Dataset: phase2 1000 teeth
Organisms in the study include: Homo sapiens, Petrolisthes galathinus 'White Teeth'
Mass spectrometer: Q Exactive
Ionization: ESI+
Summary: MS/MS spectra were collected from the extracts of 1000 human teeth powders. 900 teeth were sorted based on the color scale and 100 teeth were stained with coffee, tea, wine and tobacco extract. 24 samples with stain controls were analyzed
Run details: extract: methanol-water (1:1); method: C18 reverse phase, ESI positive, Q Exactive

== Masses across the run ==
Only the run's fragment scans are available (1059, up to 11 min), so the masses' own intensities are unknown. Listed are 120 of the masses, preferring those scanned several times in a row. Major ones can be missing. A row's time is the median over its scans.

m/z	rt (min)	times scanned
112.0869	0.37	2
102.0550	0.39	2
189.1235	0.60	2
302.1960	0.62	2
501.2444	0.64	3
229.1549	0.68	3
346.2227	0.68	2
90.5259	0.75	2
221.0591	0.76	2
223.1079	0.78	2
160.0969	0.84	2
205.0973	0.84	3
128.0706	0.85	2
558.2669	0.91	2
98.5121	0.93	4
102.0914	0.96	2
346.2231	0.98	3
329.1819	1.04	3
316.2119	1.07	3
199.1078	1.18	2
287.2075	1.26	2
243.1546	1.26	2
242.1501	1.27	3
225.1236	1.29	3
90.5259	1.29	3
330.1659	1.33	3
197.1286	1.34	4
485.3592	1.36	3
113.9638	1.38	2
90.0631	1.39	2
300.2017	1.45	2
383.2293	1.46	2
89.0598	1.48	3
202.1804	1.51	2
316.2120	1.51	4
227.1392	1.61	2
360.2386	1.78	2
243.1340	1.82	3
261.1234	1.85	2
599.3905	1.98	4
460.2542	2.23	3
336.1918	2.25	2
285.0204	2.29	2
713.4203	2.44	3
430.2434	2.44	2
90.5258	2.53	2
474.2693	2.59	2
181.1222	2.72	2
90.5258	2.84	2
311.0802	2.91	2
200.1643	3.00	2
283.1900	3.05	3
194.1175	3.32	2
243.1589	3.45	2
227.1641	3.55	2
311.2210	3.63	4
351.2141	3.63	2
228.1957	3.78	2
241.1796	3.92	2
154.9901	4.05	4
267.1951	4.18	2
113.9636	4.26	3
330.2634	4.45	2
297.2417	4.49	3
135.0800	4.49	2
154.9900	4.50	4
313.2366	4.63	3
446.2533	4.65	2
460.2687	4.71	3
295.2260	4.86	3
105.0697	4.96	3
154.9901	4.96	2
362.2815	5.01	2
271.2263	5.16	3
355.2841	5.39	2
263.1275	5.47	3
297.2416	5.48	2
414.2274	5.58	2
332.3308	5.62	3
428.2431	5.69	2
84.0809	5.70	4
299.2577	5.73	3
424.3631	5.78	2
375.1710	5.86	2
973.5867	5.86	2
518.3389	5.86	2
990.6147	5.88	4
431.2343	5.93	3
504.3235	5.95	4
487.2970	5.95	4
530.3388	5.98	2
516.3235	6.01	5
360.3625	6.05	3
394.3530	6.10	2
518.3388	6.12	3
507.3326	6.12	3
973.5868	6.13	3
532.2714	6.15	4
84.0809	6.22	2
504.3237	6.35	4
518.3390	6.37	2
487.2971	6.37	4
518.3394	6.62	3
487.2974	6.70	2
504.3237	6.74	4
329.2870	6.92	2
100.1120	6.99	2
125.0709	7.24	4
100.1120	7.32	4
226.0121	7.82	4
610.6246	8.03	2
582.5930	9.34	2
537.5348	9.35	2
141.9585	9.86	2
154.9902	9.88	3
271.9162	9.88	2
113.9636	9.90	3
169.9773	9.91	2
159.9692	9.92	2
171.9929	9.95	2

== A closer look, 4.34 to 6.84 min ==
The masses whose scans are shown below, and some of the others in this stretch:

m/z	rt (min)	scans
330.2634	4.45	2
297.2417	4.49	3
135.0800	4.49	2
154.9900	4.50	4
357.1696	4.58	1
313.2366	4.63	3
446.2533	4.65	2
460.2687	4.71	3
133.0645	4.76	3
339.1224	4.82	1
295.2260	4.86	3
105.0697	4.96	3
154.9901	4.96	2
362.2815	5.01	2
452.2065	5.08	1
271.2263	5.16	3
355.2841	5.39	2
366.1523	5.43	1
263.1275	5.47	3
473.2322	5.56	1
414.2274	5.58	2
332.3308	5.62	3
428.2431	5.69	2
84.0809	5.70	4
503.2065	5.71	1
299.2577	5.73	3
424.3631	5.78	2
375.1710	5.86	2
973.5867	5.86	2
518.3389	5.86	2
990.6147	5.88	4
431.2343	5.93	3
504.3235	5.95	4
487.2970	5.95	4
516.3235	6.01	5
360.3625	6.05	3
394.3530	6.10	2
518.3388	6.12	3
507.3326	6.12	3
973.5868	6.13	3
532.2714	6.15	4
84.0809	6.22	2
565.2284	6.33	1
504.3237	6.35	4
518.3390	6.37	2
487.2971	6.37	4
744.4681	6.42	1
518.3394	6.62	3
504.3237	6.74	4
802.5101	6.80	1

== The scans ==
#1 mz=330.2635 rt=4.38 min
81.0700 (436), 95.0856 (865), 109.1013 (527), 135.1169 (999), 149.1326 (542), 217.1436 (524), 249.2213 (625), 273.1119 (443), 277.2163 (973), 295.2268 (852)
Ion C18H36NO4+, likely [M+NH4]+ of C18H32O4; structure open.
Peak assignments:
- 295.2268 = C18H31O3+ (H2O + NH3 lost)
- 277.2163 = C18H29O2+ (2 H2O + NH3 lost)
- 249.2213 = C17H29O+
- 217.1436 = C11H21O4+
- 149.1326 = C11H17+
- 135.1169 = C10H15+
- 109.1013 = C8H13+
- 95.0856 = C7H11+
- 81.0700 = C6H9+

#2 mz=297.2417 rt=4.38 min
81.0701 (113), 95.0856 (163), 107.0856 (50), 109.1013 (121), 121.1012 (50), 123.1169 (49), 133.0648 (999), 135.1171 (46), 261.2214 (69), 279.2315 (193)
Ion formula C18H33O3+; adduct and structure open.
Peak assignments:
- 279.2315 = C18H31O2+ (H2O lost)
- 261.2214 = C18H29O+ (2 H2O lost)
- 135.1171 = C10H15+
- 133.0648 = C9H9O+
- 123.1169 = C9H15+
- 121.1012 = C9H13+
- 109.1013 = C8H13+
- 107.0856 = C8H11+
- 95.0856 = C7H11+
- 81.0701 = C6H9+

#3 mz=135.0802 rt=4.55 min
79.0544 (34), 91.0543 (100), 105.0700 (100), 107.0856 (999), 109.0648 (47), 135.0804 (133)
Ion formula C9H11O+; adduct and structure open.
Peak assignments:
- 135.0804 = precursor
- 109.0648 = C7H9O+ (C2H2 lost)
- 107.0856 = C8H11+ (CO lost)
- 105.0700 = C8H9+ (CH2O lost)
- 91.0543 = C7H7+ (C2H4O lost)

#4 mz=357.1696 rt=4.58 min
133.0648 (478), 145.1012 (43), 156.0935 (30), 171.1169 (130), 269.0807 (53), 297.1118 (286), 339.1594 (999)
Ion formula C21H25O5+; adduct and structure open.
Peak assignments:
- 339.1594 = C21H23O4+ (H2O lost)
- 297.1118 = C18H17O4+ (C3H8O lost)
- 269.0807 = C16H13O4+ (C5H12O lost)
- 171.1169 = C13H15+
- 145.1012 = C11H13+
- 133.0648 = C9H9O+

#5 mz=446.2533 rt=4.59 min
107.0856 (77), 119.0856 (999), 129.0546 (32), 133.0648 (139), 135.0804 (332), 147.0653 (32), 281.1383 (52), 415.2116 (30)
Ion C25H36NO6+, likely [M+NH4]+ of C25H32O6; structure open.
Ranked candidates for C25H32O6 [M+NH4]+:
- Cc1ccc(C2OC(C(O)CO)C3OC(c4ccc(C)c(C)c4)OC(C)C3O2)cc1C (13%)
- Cc1ccc(C2OC3COC(c4ccc(C(C)C)cc4)OC3C(C(O)CO)O2)cc1C (9%)
- Cc1ccc(C2OCC3OC(c4ccc(C(C)C)cc4)OC(C(O)CO)C3O2)cc1C (5%)
- other (73%)
Peak assignments:
- 281.1383 = C15H21O5+
- 135.0804 = C9H11O+
- 133.0648 = C9H9O+
- 119.0856 = C9H11+
- 107.0856 = C8H11+

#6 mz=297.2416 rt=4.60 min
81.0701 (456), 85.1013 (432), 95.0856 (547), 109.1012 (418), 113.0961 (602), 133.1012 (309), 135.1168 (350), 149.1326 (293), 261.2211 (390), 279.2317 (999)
Ion formula C18H33O3+; adduct and structure open.
Peak assignments:
- 279.2317 = C18H31O2+ (H2O lost)
- 261.2211 = C18H29O+ (2 H2O lost)
- 149.1326 = C11H17+
- 135.1168 = C10H15+
- 133.1012 = C10H13+
- 113.0961 = C7H13O+
- 109.1012 = C8H13+
- 95.0856 = C7H11+
- 85.1013 = C6H13+
- 81.0701 = C6H9+

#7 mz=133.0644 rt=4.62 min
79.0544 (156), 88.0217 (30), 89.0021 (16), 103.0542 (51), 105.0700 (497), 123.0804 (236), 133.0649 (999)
Ion formula C9H9O+; adduct and structure open.
Peak assignments:
- 133.0649 = precursor
- 105.0700 = C8H9+ (CO lost)
- 103.0542 = C8H7+ (CH2O lost)
- 79.0544 = C6H7+ (C3H2O lost)

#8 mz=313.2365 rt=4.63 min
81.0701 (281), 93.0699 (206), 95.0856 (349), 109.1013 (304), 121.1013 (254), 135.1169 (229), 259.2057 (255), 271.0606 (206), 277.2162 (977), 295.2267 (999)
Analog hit: FA 18:2;O3 | [M+H-H2O]+ | delta +2.0157 | +H2. That gives C18H33O4+. Treat the relationship as a lead only.
Peak assignments:
- 295.2267 = C18H31O3+ (H2O lost)
- 277.2162 = C18H29O2+ (2 H2O lost)
- 259.2057 = C18H27O+ (3 H2O lost)
- 135.1169 = C10H15+
- 121.1013 = C9H13+
- 109.1013 = C8H13+
- 95.0856 = C7H11+
- 93.0699 = C7H9+
- 81.0701 = C6H9+

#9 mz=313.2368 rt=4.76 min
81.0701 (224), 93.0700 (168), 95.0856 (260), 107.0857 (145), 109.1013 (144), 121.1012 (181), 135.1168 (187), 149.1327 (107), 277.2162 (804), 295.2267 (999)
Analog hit: FA 18:2;O3 | [M+H-H2O]+ | delta +2.0157 | +H2. Ion formula C18H33O4+. Reads as two more hydrogens (a reduced form). The formula is firmer than the structure.
Peak assignments:
- 295.2267 = C18H31O3+ (H2O lost)
- 277.2162 = C18H29O2+ (2 H2O lost)
- 149.1327 = C11H17+
- 135.1168 = C10H15+
- 121.1012 = C9H13+
- 109.1013 = C8H13+
- 107.0857 = C8H11+
- 95.0856 = C7H11+
- 93.0700 = C7H9+
- 81.0701 = C6H9+

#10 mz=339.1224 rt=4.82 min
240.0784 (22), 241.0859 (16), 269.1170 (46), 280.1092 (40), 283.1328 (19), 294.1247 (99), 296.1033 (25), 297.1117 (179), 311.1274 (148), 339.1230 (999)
Ion formula C20H19O5+; adduct and structure open.
Peak assignments:
- 339.1230 = precursor
- 311.1274 = C19H19O4+ (CO lost)
- 297.1117 = C18H17O4+ (C2H2O lost)
- 296.1033 = C18H16O4+•
- 294.1247 = C19H18O3+•
- 283.1328 = C18H19O3+ (C2O2 lost)
- 280.1092 = C18H16O3+•
- 269.1170 = C17H17O3+ (C3H2O2 lost)
- 241.0859 = C15H13O3+ (C5H6O2 lost)
- 240.0784 = C15H12O3+•

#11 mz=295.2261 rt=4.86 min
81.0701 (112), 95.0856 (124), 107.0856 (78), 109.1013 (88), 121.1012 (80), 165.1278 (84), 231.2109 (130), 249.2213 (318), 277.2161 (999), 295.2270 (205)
Ion C18H31O3+, likely [M+H]+ of C18H30O3; structure open.
Ranked candidates for C18H30O3 [M+H]+:
- 13-(3-oxocyclopenten-1-yl)tridecanoic acid, O=C(O)CCCCCCCCCCCCC1=CC(=O)CC1 (8%)
- CCCCCC1=C(CCCCCCCC(=O)O)CCC1=O (in silico) (4%)
- 8-((1R,5S)-2-oxo-5-pentylcyclopent-3-en-1-yl)octanoic acid, CCCCCC1C=CC(=O)C1CCCCCCCC(=O)O (4%)
- other (84%)
Peak assignments:
- 295.2270 = precursor
- 277.2161 = C18H29O2+ (H2O lost)
- 249.2213 = C17H29O+ (CH2O2 lost)
- 231.2109 = C17H27+ (CH2O2 + H2O lost)
- 165.1278 = C11H17O+
- 121.1012 = C9H13+
- 109.1013 = C8H13+
- 107.0856 = C8H11+
- 95.0856 = C7H11+
- 81.0701 = C6H9+

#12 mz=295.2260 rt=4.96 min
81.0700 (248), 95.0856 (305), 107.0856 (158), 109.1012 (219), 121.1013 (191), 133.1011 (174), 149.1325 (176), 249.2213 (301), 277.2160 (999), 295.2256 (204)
Ion C18H31O3+, likely [M+H]+ of C18H30O3; structure open.
Peak assignments:
- 295.2256 = precursor
- 277.2160 = C18H29O2+ (H2O lost)
- 249.2213 = C17H29O+ (CH2O2 lost)
- 149.1325 = C11H17+
- 133.1011 = C10H13+
- 121.1013 = C9H13+
- 109.1012 = C8H13+
- 107.0856 = C8H11+
- 95.0856 = C7H11+
- 81.0700 = C6H9+

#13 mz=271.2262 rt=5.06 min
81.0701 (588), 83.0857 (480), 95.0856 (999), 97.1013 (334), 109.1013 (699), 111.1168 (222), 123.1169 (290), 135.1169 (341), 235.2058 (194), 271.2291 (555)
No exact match. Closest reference: 12-Hydroxy lauric acid, O=C(O)CCCCCCCCCCCO ([M+H]+ 217.1798), shifted by +54.0470 (+C4H6). Likely C16H30O3, observed as [M+H]+. The link is tentative.
Peak assignments:
- 271.2291 = precursor
- 235.2058 = C16H27O+ (2 H2O lost)
- 135.1169 = C10H15+
- 123.1169 = C9H15+
- 111.1168 = C8H15+
- 109.1013 = C8H13+
- 97.1013 = C7H13+
- 95.0856 = C7H11+
- 83.0857 = C6H11+
- 81.0701 = C6H9+

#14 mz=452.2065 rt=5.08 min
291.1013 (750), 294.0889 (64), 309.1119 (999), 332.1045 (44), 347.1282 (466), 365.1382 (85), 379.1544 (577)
Tentative composition C26H30NO6+.
Ranked candidates for C26H26O6 [M+NH4]+:
- Rocaglaol, COc1ccc(C23Oc4cc(OC)cc(OC)c4C2(O)C(O)CC3c2ccccc2)cc1 (13%)
- other (87%)
Peak assignments:
- 379.1544 = C23H23O5+ (C3H7NO lost)
- 365.1382 = C22H21O5+ (C4H9NO lost)
- 347.1282 = C22H19O4+
- 309.1119 = C19H17O4+
- 291.1013 = C19H15O3+

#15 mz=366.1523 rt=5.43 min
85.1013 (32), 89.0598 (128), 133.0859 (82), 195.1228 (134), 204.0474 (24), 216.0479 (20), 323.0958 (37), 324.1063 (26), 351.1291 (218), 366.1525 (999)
Ion formula C22H24NO2S+; adduct and structure open. Another ion of the same compound would help confirm this.
Peak assignments:
- 366.1525 = precursor
- 351.1291 = C21H21NO2S+•
- 324.1063 = C19H18NO2S+ (C3H6 lost)
- 323.0958 = C19H17NO2S+•
- 216.0479 = C12H10NOS+
- 204.0474 = C11H10NOS+
- 85.1013 = C6H13+

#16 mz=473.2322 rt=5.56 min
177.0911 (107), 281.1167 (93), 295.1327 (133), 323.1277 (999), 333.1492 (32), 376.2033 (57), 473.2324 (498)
Tentative composition C30H33O5+.
Peak assignments:
- 473.2324 = precursor
- 323.1277 = C20H19O4+
- 295.1327 = C19H19O3+
- 281.1167 = C18H17O3+
- 177.0911 = C11H13O2+

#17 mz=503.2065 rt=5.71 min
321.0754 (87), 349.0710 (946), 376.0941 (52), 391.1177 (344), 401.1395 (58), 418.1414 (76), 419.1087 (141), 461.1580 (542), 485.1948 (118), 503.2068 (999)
Tentative composition C30H31O7+.
Peak assignments:
- 503.2068 = precursor
- 485.1948 = C30H29O6+ (H2O lost)
- 461.1580 = C27H25O7+ (C3H6 lost)
- 401.1395 = C25H21O5+
- 391.1177 = C23H19O6+
- 349.0710 = C20H13O6+
- 321.0754 = C19H13O5+

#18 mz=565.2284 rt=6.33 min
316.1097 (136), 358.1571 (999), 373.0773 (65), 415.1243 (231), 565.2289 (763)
Ion C32H32F3N2O4+; neutral C32H31F3N2O4, RDBE 17; structure open.
Peak assignments:
- 565.2289 = precursor
- 373.0773 = C22H11F2N2O2+

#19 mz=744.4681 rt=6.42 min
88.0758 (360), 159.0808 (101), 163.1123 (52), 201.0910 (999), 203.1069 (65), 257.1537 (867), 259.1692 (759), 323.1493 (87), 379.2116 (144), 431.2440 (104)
Ranked ion formulas (unconfirmed): C42H66NO10+, score 0.33. By mass alone: 163.1123 C11H15O+, 88.0758 C4H10NO+.

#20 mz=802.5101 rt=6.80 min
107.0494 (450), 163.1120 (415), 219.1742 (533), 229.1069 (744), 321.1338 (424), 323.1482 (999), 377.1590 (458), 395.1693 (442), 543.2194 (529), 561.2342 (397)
By mass alone: 163.1120 C11H15O+, 107.0494 C7H7O+.

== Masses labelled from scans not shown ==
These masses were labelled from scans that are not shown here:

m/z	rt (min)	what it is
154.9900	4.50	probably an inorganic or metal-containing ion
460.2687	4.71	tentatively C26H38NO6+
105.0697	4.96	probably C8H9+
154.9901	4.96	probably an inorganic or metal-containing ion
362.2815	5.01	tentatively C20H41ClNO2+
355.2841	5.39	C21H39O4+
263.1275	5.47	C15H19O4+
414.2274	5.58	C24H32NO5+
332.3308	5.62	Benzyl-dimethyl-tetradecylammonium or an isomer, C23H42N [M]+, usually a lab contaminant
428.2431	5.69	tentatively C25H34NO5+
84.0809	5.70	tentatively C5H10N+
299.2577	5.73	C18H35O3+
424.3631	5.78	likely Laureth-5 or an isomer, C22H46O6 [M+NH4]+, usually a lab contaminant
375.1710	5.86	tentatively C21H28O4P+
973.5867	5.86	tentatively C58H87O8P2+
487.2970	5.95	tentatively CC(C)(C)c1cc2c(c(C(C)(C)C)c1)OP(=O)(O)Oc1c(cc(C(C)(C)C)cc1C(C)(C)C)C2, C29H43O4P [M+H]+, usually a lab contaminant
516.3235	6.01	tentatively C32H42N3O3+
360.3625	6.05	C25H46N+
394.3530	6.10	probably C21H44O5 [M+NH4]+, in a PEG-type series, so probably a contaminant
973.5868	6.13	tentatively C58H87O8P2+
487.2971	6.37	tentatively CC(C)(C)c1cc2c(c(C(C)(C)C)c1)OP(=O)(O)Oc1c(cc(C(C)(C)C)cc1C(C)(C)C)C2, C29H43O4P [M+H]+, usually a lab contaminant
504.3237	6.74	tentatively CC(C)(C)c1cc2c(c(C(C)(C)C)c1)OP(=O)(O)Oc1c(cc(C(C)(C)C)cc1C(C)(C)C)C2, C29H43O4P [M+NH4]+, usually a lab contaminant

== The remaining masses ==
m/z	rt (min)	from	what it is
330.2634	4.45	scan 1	probably C18H32O4 [M+NH4]+
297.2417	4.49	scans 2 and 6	C18H33O3+
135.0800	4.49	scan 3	C9H11O+
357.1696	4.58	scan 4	C21H25O5+
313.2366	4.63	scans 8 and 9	C18H33O4+
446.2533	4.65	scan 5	probably C25H32O6 [M+NH4]+
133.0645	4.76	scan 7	C9H9O+
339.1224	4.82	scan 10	C20H19O5+
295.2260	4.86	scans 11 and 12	probably C18H30O3 [M+H]+
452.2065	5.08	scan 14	tentatively C26H30NO6+
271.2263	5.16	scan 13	probably C16H30O3 [M+H]+
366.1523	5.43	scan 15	probably C22H24NO2S+
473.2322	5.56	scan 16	tentatively C30H33O5+
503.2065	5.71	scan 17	tentatively C30H31O7+
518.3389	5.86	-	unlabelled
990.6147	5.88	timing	probably [2M+NH4]+ of the molecule that gives 487.2970 (C29H43O4P), usually a lab contaminant
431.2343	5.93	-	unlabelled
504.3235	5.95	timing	probably [M+NH4]+ of the molecule that gives 487.2970 (C29H43O4P), usually a lab contaminant
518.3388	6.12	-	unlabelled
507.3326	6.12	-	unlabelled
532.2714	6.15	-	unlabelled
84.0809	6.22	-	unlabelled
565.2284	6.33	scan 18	C32H32F3N2O4+
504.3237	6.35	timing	probably [M+NH4]+ of the molecule that gives 487.2971 (C29H43O4P), usually a lab contaminant
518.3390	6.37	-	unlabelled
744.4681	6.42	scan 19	unlabelled
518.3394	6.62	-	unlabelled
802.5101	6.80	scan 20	unlabelled

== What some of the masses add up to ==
- At 5.95 min, 3 masses probably come from one molecule, tentatively CC(C)(C)c1cc2c(c(C(C)(C)C)c1)OP(=O)(O)Oc1c(cc(C(C)(C)C)cc1C(C)(C)C)C2 (C29H43O4P), usually a lab contaminant: 487.2970 [M+H]+, 504.3235 [M+NH4]+ and 990.6147 [2M+NH4]+.
- At 6.37 min, 2 masses probably come from one molecule, tentatively CC(C)(C)c1cc2c(c(C(C)(C)C)c1)OP(=O)(O)Oc1c(cc(C(C)(C)C)cc1C(C)(C)C)C2 (C29H43O4P), usually a lab contaminant: 487.2971 [M+H]+ and 504.3237 [M+NH4]+.